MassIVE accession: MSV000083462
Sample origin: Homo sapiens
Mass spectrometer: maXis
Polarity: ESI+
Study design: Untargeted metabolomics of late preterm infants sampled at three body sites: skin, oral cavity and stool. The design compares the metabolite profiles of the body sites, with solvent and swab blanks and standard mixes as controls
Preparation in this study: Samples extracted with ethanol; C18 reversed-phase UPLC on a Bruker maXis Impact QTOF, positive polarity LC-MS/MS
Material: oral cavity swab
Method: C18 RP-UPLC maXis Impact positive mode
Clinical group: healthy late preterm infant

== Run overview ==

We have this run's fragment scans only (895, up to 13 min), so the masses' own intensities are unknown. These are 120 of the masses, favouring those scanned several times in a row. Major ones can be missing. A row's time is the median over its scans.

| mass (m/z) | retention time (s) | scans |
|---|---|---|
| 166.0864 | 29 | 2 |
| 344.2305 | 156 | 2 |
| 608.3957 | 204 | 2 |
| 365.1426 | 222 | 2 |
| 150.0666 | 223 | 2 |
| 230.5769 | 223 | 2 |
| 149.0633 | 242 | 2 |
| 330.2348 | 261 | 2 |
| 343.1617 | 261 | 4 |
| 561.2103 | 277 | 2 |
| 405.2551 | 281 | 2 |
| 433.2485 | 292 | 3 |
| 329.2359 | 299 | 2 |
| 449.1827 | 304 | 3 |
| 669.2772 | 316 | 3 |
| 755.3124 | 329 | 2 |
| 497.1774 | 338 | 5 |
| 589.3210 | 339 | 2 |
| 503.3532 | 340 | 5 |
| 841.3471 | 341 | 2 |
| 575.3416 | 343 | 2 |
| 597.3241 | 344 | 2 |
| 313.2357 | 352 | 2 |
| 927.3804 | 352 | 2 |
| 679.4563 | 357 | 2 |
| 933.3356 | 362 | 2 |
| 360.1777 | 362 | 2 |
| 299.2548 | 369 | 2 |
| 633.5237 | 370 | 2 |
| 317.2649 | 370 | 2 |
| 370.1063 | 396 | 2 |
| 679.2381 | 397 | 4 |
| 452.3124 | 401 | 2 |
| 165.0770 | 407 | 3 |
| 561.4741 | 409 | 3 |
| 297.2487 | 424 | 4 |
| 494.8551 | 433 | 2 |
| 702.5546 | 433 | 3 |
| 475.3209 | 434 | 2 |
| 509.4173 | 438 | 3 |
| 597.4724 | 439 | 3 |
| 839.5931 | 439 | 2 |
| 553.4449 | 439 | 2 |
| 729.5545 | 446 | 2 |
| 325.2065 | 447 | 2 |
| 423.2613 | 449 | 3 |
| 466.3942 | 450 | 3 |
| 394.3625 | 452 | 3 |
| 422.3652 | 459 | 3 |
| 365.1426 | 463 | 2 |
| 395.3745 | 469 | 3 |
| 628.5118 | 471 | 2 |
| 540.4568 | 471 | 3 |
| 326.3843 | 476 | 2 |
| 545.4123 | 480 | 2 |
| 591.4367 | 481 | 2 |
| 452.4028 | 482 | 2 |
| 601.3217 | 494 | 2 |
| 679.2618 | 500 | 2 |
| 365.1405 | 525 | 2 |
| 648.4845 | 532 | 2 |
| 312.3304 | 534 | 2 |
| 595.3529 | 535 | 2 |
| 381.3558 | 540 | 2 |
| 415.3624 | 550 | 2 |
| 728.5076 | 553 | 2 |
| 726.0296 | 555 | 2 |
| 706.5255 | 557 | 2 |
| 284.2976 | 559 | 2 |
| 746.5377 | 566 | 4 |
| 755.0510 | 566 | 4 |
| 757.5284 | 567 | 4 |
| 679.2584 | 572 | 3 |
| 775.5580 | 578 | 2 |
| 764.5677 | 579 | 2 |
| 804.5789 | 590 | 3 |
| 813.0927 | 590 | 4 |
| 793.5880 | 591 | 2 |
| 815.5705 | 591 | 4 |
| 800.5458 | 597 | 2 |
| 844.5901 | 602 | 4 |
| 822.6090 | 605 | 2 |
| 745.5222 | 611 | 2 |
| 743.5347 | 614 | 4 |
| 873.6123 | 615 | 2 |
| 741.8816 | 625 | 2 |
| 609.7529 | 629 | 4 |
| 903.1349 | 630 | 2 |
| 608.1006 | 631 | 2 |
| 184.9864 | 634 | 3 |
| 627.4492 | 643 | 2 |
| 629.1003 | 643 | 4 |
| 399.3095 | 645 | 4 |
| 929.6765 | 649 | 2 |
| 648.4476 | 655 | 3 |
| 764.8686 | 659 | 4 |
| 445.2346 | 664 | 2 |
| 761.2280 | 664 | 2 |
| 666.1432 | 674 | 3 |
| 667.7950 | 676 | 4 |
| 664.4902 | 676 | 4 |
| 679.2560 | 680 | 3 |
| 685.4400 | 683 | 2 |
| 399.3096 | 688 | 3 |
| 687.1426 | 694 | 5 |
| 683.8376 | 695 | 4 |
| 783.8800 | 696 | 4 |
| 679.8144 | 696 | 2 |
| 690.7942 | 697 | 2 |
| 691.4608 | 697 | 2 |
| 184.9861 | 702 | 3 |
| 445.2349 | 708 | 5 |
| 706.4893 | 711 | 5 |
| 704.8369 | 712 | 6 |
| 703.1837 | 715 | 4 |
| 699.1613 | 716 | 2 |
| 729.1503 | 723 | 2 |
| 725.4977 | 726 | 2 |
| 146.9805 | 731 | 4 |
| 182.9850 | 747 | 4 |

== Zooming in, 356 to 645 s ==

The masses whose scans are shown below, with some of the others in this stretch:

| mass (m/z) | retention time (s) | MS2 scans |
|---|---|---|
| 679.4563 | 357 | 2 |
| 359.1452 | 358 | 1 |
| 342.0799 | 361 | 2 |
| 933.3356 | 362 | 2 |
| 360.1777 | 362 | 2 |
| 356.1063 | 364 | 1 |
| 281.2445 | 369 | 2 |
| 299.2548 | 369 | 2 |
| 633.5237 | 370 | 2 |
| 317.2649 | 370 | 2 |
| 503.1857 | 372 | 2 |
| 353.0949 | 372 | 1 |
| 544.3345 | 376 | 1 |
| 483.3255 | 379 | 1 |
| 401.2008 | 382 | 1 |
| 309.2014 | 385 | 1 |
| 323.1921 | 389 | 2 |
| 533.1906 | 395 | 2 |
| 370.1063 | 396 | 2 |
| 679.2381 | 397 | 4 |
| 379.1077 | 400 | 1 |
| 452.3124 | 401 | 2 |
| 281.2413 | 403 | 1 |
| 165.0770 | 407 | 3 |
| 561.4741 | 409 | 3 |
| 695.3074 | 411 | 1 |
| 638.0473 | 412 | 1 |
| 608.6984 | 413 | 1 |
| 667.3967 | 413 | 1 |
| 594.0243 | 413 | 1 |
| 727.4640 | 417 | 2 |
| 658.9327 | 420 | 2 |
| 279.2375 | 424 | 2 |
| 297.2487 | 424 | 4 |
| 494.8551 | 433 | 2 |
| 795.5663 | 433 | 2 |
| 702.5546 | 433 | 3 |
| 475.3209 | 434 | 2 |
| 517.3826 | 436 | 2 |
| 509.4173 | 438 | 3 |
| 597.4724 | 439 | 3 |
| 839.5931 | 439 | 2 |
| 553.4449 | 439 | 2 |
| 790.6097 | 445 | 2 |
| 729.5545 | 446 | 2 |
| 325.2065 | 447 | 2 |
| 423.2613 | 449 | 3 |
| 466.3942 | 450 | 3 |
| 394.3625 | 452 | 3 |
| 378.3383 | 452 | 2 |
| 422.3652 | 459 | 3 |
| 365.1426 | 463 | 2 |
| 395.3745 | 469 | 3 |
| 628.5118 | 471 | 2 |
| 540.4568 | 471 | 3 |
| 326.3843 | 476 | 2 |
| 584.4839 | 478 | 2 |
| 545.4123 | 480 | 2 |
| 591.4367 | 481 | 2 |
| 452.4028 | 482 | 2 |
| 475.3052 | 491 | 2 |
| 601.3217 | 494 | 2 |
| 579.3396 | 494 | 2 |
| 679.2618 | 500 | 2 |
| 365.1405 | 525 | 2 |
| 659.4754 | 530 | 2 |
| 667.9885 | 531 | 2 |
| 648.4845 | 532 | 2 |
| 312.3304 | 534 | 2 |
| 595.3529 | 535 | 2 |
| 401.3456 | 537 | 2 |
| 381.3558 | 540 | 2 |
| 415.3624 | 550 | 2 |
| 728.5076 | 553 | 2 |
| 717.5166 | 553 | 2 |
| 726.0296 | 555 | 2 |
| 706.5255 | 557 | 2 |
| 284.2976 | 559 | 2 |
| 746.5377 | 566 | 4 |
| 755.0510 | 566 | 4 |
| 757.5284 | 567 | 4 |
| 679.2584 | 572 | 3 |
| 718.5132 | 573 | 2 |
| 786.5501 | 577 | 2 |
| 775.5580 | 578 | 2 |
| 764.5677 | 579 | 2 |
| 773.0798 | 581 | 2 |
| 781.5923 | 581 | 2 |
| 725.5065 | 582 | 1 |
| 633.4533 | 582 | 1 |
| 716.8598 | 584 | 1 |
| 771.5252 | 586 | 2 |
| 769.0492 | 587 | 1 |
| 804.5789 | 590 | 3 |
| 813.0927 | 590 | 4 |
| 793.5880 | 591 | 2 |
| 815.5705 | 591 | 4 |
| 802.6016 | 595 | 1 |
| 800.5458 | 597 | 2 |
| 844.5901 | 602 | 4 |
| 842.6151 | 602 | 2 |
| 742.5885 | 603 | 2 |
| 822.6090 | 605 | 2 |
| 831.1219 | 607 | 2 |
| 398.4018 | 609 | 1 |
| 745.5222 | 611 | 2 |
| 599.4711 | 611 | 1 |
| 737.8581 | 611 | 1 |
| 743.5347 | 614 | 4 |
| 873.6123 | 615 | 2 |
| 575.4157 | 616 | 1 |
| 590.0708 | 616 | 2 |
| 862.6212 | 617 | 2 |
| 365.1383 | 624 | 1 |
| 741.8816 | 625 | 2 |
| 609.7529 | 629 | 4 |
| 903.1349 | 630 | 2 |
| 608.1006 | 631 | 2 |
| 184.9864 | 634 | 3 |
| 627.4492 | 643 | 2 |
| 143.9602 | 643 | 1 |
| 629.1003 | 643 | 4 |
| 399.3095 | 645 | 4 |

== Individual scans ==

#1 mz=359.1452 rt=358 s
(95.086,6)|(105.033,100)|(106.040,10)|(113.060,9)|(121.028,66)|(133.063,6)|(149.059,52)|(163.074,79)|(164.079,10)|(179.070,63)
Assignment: Likely formula C20H22O6 ([M+H]+, ion C20H23O6+). Estimated probability 0.79. Likely class: Benzene and substituted derivatives. This scan alone may not settle the call.
Assigned peaks: 95.086 C7H11+; 105.033 C7H5O+; 113.060 C6H9O2+; 121.028 C7H5O2+; 149.059 C9H9O2+; 163.074 C10H11O2+ (loss of C10H12O4); 179.070 C10H11O3+ (loss of C10H12O3)

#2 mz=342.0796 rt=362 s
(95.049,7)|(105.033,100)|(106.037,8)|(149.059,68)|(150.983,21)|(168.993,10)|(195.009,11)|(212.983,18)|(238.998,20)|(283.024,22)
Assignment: No confident match or formula.

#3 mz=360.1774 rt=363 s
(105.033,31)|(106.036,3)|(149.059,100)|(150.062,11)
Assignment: The ion is C20H26NO5+. This scan alone may not settle the call. Estimated probability 0.95.
Assigned peaks: 105.033 C7H5O+; 149.059 C9H9O2+

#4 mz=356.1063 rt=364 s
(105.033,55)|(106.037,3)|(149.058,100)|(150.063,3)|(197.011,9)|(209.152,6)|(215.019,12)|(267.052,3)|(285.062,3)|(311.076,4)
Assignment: Tentative formulas, best first: C12H19N3NaO8+ 0.10.

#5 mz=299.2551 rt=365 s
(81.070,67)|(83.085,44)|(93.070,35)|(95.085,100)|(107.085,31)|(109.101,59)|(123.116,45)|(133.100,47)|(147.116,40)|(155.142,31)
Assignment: Likely formula C18H34O3 ([M+H]+, ion C18H35O3+). Estimated probability 0.73. Likely class: Fatty Acyls. This scan alone may not settle the call.
Assigned peaks: 81.070 C6H9+; 83.085 C6H11+; 93.070 C7H9+; 95.085 C7H11+; 107.085 C8H11+; 109.101 C8H13+ (loss of C10H22O3); 123.116 C9H15+ (loss of C9H20O3); 133.100 C10H13+; 147.116 C11H15+; 155.142 C10H19O+ (loss of C8H16O2)

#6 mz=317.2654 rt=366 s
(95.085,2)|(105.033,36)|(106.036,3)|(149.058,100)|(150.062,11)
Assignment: The ion is C18H37O4+. This scan alone may not settle the call.

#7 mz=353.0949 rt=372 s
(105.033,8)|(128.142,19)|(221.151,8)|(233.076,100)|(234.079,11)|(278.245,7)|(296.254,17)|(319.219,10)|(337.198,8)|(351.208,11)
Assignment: Best ion formula, uncertain: C18H18NaO6+. Estimated probability 0.69.
Assigned peaks: 233.076 C11H14NaO4+ (loss of C7H4O2)
Structure candidates for C18H18O6 [M+Na]+, most likely first: O=C(OCCOCCOC(=O)c1ccccc1O)c1ccccc1 (in silico) (0.22); something else (0.78)

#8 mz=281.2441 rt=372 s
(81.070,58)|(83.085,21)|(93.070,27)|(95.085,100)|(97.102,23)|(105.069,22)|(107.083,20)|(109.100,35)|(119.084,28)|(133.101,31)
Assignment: Appears at about the same time as scan 5, and together they fit one molecule, C18H34O3, as [M+H]+ there and [M+H-H2O]+ here. From this scan alone: Fragments with one fitting formula: 83.085 C6H11+.

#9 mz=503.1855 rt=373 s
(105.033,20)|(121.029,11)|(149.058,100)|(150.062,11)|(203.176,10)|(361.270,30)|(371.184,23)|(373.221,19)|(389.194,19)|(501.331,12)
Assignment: Best ion formula, uncertain: C26H31O10+. This scan alone may not settle the call. Estimated probability 0.65.
Assigned peaks: 105.033 C7H5O+; 121.029 C7H5O2+; 149.058 C9H9O2+; 371.184 C22H27O5+ (loss of C4H4O5); 389.194 C22H29O6+ (loss of C4H2O4)
Structure candidates for C26H30O10 [M+H]+, most likely first: O=C(CCC(=O)OCCOCCOC(=O)c1ccccc1)OCCOCCOC(=O)c1ccccc1 (in silico) (0.10); something else (0.90)

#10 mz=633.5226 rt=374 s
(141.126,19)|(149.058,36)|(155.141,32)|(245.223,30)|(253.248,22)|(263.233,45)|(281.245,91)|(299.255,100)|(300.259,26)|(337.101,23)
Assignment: Best ion formula, uncertain: C36H73O8+. This scan alone may not settle the call. Much of the strong signal is not assigned to this ion.

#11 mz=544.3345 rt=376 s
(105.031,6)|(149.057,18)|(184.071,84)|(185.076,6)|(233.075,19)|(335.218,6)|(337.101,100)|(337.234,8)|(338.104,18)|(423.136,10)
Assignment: The ion is C28H51NO7P+. This scan alone may not settle the call.

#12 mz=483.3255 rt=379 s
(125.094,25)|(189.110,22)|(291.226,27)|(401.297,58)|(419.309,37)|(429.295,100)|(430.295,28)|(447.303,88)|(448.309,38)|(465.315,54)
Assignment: Precursor loses H2O to 465.315, 2 H2O to 447.303, 3 H2O to 429.295, CH2O2 + H2O to 419.309. Tentative formulas, best first: C29H43N2O4+ 0.53. If right, neutral C29H42N2O4, [M+H]+. If C29H43N2O4+: fragments: 465.315 C29H41N2O3+, 447.303 C29H39N2O2+, 429.295 C29H37N2O+, 419.309 C28H39N2O+, 401.297 C28H37N2+, 291.226 C14H31N2O4+.

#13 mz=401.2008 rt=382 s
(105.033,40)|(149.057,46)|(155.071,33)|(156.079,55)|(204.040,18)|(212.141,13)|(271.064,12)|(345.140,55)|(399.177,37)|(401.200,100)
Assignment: Precursor loses C4H8 to 345.140.

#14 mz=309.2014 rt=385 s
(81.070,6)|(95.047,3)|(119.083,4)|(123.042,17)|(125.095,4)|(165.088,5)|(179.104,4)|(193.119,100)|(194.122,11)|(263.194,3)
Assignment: Tentative formulas, best first: C13H29N2O6+ 0.75. If right, neutral C13H28N2O6, [M+H]+. If C13H29N2O6+: assigned product ions: 193.119 C7H17N2O4+, 179.104 C6H15N2O4+, 165.088 C5H13N2O4+, 123.042 C7H7O2+, 81.070 C6H9+.

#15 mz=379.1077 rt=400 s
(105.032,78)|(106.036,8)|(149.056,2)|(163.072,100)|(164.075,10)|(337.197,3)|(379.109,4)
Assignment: Tentative formulas, best first: C16H19N4O5S+ 0.27.

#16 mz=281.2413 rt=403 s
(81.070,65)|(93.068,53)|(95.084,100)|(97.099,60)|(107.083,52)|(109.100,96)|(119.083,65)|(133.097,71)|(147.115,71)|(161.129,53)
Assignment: No confident match or formula.

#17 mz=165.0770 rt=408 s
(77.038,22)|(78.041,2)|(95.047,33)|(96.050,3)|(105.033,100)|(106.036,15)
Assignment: Tentative formulas, best first: C7H9N4O+ 0.84.

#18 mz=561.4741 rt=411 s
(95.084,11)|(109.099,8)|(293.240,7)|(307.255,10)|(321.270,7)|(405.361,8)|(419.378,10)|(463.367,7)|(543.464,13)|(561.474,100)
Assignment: Precursor loses H2O to 543.464.

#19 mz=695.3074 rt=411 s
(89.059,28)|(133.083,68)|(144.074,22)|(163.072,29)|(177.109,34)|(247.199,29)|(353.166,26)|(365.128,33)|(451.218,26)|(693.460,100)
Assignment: Fragments with one fitting formula: 89.059 C4H9O2+. Possible markers: 89.059 (polyethylene glycol unit).

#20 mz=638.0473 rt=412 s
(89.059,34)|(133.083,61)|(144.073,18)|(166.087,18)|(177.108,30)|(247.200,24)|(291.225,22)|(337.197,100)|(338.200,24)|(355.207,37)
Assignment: Fragments with one fitting formula: 89.059 C4H9O2+. Possible markers: 89.059 (polyethylene glycol unit).

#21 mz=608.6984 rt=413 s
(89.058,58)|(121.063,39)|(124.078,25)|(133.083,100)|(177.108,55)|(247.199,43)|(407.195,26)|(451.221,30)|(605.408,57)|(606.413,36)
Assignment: Fragments with one fitting formula: 89.058 C4H9O2+. Possible markers: 89.058 (polyethylene glycol unit).

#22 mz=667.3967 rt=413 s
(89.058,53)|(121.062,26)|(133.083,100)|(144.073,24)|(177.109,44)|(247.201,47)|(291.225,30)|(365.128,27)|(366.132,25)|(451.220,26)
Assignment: Unassigned.

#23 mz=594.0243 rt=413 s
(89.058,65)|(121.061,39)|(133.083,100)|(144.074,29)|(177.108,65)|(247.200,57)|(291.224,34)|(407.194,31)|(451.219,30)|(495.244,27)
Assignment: Fragments with one fitting formula: 89.058 C4H9O2+. Possible markers: 89.058 (polyethylene glycol unit).

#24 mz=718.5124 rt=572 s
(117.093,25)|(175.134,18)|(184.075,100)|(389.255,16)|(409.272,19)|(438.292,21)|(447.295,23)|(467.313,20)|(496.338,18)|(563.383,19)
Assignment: Best ion formula, uncertain: C42H73NO6P+. This ion alone may not settle the call. Estimated probability 0.63.
Assigned peaks: 175.134 C9H19O3+; 563.383 C33H56O5P+ (loss of C9H17NO)

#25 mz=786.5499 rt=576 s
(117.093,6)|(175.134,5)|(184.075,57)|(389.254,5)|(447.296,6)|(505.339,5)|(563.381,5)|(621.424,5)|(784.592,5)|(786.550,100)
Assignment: Best ion formula, uncertain: C44H78NNaO7P+. This ion alone may not settle the call. Estimated probability 0.66.
Assigned peaks: 117.093 C6H13O2+; 175.134 C9H19O3+; 786.550 precursor

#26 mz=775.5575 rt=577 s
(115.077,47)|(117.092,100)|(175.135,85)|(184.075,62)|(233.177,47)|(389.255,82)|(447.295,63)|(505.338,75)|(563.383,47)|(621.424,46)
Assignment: Fragments with one fitting formula: 115.077 C6H11O2+.

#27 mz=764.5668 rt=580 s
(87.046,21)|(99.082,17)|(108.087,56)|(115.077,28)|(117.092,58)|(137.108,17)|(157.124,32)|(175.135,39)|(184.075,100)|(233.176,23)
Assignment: A weak lead: PC O-36:6, C44H78NO7P, [M+H]+. This scan alone may not settle the call. Estimated probability 0.64.
Assigned peaks: 87.046 C4H7O2+; 99.082 C6H11O+; 115.077 C6H11O2+; 117.092 C6H13O2+; 157.124 C9H17O2+; 175.135 C9H19O3+; 233.176 C12H25O4+

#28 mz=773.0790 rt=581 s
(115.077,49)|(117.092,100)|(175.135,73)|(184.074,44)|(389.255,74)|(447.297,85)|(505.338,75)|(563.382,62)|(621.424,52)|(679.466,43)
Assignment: Unassigned.

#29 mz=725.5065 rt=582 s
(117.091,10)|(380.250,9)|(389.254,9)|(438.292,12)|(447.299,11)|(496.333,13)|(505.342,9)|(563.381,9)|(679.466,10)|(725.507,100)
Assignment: Precursor loses C2H6O to 679.466.

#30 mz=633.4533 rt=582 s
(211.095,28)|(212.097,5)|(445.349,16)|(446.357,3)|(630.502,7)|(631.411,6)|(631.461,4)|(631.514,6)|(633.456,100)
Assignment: Likely formula C39H62O5 ([M+Na]+, ion C39H62NaO5+). This ion alone may not settle the call. Estimated probability 0.77.

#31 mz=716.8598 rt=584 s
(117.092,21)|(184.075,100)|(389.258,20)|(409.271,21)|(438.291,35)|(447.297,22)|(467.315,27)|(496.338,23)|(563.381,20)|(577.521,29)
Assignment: No confident match or formula.

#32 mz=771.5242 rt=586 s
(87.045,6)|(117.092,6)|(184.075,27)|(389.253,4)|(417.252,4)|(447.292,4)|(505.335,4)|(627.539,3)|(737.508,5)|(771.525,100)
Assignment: Fragments with one fitting formula: 87.045 C4H7O2+.

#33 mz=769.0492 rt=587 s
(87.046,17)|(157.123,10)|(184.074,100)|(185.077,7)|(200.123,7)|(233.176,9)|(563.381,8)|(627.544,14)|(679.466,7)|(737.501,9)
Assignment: Fragments with one fitting formula: 87.046 C4H7O2+.

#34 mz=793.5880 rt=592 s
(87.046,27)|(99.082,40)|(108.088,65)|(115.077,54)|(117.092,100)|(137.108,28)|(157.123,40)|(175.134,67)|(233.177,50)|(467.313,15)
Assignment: Fragments with one fitting formula: 137.108 C8H13N2+, 87.046 C4H7O2+.

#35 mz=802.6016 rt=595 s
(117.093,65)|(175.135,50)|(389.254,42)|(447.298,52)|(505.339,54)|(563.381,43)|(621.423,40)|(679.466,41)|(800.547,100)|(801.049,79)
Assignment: Fragments with one fitting formula: 117.093 C6H13O2+.

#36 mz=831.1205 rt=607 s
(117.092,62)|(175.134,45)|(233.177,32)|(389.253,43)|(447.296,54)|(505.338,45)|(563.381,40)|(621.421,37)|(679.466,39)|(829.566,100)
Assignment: No annotation.

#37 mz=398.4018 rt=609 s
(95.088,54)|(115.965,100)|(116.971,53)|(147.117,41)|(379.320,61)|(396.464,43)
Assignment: Best ion formula, uncertain: C25H52NO2+. This scan alone may not settle the call. Much of the strong signal is not assigned to this ion.

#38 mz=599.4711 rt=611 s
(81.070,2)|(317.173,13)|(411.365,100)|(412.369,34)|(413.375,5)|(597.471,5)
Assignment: Likely formula C38H62O5 ([M+H]+, ion C38H63O5+). Estimated probability 0.74.
Assigned peaks: 317.173 C19H25O4+; 411.365 C29H47O+ (loss of C9H16O4)
Structure candidates for C38H62O5 [M+H]+, most likely first: CCC(CCC(C)C1CCC2C3C(=O)C=C4CC(OC(=O)CCCCCCCC(=O)O)CCC4(C)C3CCC12C)C(C)C (in silico) (0.15); something else (0.85)

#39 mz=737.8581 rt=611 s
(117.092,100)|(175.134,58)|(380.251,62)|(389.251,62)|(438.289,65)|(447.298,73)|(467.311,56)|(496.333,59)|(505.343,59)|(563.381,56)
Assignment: No annotation.

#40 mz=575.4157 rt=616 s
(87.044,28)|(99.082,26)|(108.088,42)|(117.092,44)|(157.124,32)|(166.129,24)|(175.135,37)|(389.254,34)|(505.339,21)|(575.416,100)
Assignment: Fragments with one fitting formula: 157.124 C9H17O2+, 87.044 C4H7O2+.

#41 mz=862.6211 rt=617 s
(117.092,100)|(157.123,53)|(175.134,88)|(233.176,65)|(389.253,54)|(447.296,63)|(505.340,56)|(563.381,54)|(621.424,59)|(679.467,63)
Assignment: No confident match or formula.

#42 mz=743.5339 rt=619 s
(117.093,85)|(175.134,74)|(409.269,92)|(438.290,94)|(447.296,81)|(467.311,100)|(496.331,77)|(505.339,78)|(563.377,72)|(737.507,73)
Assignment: Fragments with one fitting formula: 117.093 C6H13O2+.

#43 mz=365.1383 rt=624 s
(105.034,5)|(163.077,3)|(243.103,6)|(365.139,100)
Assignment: Best ion formula, uncertain: C20H22NaO5+. This scan alone may not settle the call. Estimated probability 0.84.
Assigned peaks: 105.034 C7H5O+; 163.077 C10H11O2+; 243.103 C15H15O3+ (loss of C5H7NaO2); 365.139 precursor

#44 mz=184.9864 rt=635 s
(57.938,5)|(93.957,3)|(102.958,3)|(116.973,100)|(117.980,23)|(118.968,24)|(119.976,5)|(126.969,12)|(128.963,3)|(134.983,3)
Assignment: Reads as inorganic or metal-containing ion. Estimated probability 0.80.

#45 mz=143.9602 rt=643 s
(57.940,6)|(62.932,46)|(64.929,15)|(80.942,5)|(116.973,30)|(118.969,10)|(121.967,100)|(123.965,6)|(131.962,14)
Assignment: Reads as inorganic or metal-containing ion. Estimated probability 0.80.

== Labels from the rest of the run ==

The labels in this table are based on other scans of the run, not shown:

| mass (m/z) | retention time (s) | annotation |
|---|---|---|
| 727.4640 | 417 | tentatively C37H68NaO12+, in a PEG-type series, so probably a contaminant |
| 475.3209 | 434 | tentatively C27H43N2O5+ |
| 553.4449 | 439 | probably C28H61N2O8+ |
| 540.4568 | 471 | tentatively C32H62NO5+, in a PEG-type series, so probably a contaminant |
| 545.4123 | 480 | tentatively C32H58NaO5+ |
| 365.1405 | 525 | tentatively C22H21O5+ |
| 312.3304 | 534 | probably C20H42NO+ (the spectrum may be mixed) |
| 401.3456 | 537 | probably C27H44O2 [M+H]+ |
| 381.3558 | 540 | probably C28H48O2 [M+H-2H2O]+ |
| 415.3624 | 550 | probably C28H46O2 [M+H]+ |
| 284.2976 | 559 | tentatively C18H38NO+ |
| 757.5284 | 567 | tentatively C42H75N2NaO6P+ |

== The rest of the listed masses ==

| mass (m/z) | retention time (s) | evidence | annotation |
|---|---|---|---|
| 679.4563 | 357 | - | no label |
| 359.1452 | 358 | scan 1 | probably C20H22O6 [M+H]+ |
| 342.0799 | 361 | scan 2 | no label |
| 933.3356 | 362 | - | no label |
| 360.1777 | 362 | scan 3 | probably C20H26NO5+ |
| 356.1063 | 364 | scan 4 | no label |
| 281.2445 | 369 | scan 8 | no label |
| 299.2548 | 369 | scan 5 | probably C18H34O3 [M+H]+ |
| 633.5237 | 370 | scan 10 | tentatively C36H73O8+ (the spectrum may be mixed) |
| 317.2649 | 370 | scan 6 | probably C18H37O4+ |
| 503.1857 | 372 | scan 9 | tentatively C26H31O10+ |
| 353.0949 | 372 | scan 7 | tentatively C18H18NaO6+ |
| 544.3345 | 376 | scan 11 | probably C28H51NO7P+ |
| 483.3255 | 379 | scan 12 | no label |
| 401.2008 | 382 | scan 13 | no label |
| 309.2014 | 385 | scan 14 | no label |
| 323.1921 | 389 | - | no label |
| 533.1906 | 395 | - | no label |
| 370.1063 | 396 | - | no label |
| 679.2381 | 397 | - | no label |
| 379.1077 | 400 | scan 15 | no label |
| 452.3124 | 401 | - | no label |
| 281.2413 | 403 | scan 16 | no label |
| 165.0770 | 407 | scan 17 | no label |
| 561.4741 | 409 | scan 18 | no label |
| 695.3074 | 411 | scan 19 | no label |
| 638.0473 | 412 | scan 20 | no label |
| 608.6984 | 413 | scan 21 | no label |
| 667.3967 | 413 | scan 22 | no label |
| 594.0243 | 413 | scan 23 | no label |
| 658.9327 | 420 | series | likely a PEG-type polymer or detergent, in a series 44.026 Da apart in neutral mass |
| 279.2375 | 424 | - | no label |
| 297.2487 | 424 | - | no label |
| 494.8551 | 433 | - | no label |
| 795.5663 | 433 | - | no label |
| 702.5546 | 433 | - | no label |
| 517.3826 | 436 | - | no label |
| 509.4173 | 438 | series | likely a PEG-type polymer or detergent, in a series 44.026 Da apart in neutral mass |
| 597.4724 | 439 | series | likely a PEG-type polymer or detergent, in a series 44.026 Da apart in neutral mass |
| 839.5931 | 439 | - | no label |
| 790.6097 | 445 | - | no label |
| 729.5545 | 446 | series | likely a PEG-type polymer or detergent, in a series 44.026 Da apart in neutral mass |
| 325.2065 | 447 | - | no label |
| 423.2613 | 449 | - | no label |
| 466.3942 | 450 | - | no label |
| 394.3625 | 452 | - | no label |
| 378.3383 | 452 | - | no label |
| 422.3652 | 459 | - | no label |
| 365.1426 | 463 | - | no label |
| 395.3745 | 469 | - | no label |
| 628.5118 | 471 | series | likely a PEG-type polymer or detergent, in a series 44.026 Da apart in neutral mass |
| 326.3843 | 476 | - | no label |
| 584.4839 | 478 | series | likely a PEG-type polymer or detergent, in a series 44.026 Da apart in neutral mass |
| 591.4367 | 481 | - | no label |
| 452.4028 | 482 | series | likely a PEG-type polymer or detergent, in a series 44.026 Da apart in neutral mass |
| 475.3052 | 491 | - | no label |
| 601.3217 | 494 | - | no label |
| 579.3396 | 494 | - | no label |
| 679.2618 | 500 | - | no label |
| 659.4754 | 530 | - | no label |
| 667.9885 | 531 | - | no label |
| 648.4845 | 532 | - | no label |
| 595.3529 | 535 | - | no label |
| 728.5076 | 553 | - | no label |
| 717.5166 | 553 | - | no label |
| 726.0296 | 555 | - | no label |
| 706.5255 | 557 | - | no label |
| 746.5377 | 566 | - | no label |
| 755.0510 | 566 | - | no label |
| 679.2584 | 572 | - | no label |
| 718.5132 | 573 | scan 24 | tentatively C42H73NO6P+ |
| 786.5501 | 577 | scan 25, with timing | probably [M+Na]+ of the molecule that gives 764.5677 (tentatively PC O-36:6) |
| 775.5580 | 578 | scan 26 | no label |
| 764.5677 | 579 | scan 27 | tentatively PC O-36:6, C44H78NO7P [M+H]+ |
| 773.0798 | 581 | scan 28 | no label |
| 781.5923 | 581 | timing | probably [M+NH4]+ of the molecule that gives 764.5677 (tentatively PC O-36:6) |
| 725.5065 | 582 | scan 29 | no label |
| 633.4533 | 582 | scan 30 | probably C39H62O5 [M+Na]+ |
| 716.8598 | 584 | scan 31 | no label |
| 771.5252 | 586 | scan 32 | no label |
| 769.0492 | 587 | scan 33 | no label |
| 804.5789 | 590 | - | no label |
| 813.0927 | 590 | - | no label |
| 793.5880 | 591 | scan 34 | no label |
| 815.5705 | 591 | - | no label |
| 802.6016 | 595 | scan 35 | no label |
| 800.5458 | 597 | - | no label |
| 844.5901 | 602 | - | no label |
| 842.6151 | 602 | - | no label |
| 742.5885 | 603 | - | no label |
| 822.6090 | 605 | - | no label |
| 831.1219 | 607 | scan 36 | no label |
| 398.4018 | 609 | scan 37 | tentatively C25H52NO2+ (the spectrum may be mixed) |
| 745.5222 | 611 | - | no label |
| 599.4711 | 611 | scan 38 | probably C38H62O5 [M+H]+ |
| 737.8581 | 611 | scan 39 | no label |
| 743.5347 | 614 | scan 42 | no label |
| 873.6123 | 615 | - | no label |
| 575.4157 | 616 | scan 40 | no label |
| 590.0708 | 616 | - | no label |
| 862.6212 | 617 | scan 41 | no label |
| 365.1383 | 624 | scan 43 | tentatively C20H22NaO5+ |
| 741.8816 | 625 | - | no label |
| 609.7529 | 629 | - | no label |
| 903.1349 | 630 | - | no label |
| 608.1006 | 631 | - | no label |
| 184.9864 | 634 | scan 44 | probably an inorganic or metal-containing ion |
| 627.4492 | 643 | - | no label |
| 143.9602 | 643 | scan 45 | probably an inorganic or metal-containing ion |
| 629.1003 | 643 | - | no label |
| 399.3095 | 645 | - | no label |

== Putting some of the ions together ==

- At 579 s, 3 masses probably come from one molecule, tentatively PC O-36:6 (C44H78NO7P): 764.5677 [M+H]+, 786.5501 [M+Na]+ and 781.5923 [M+NH4]+.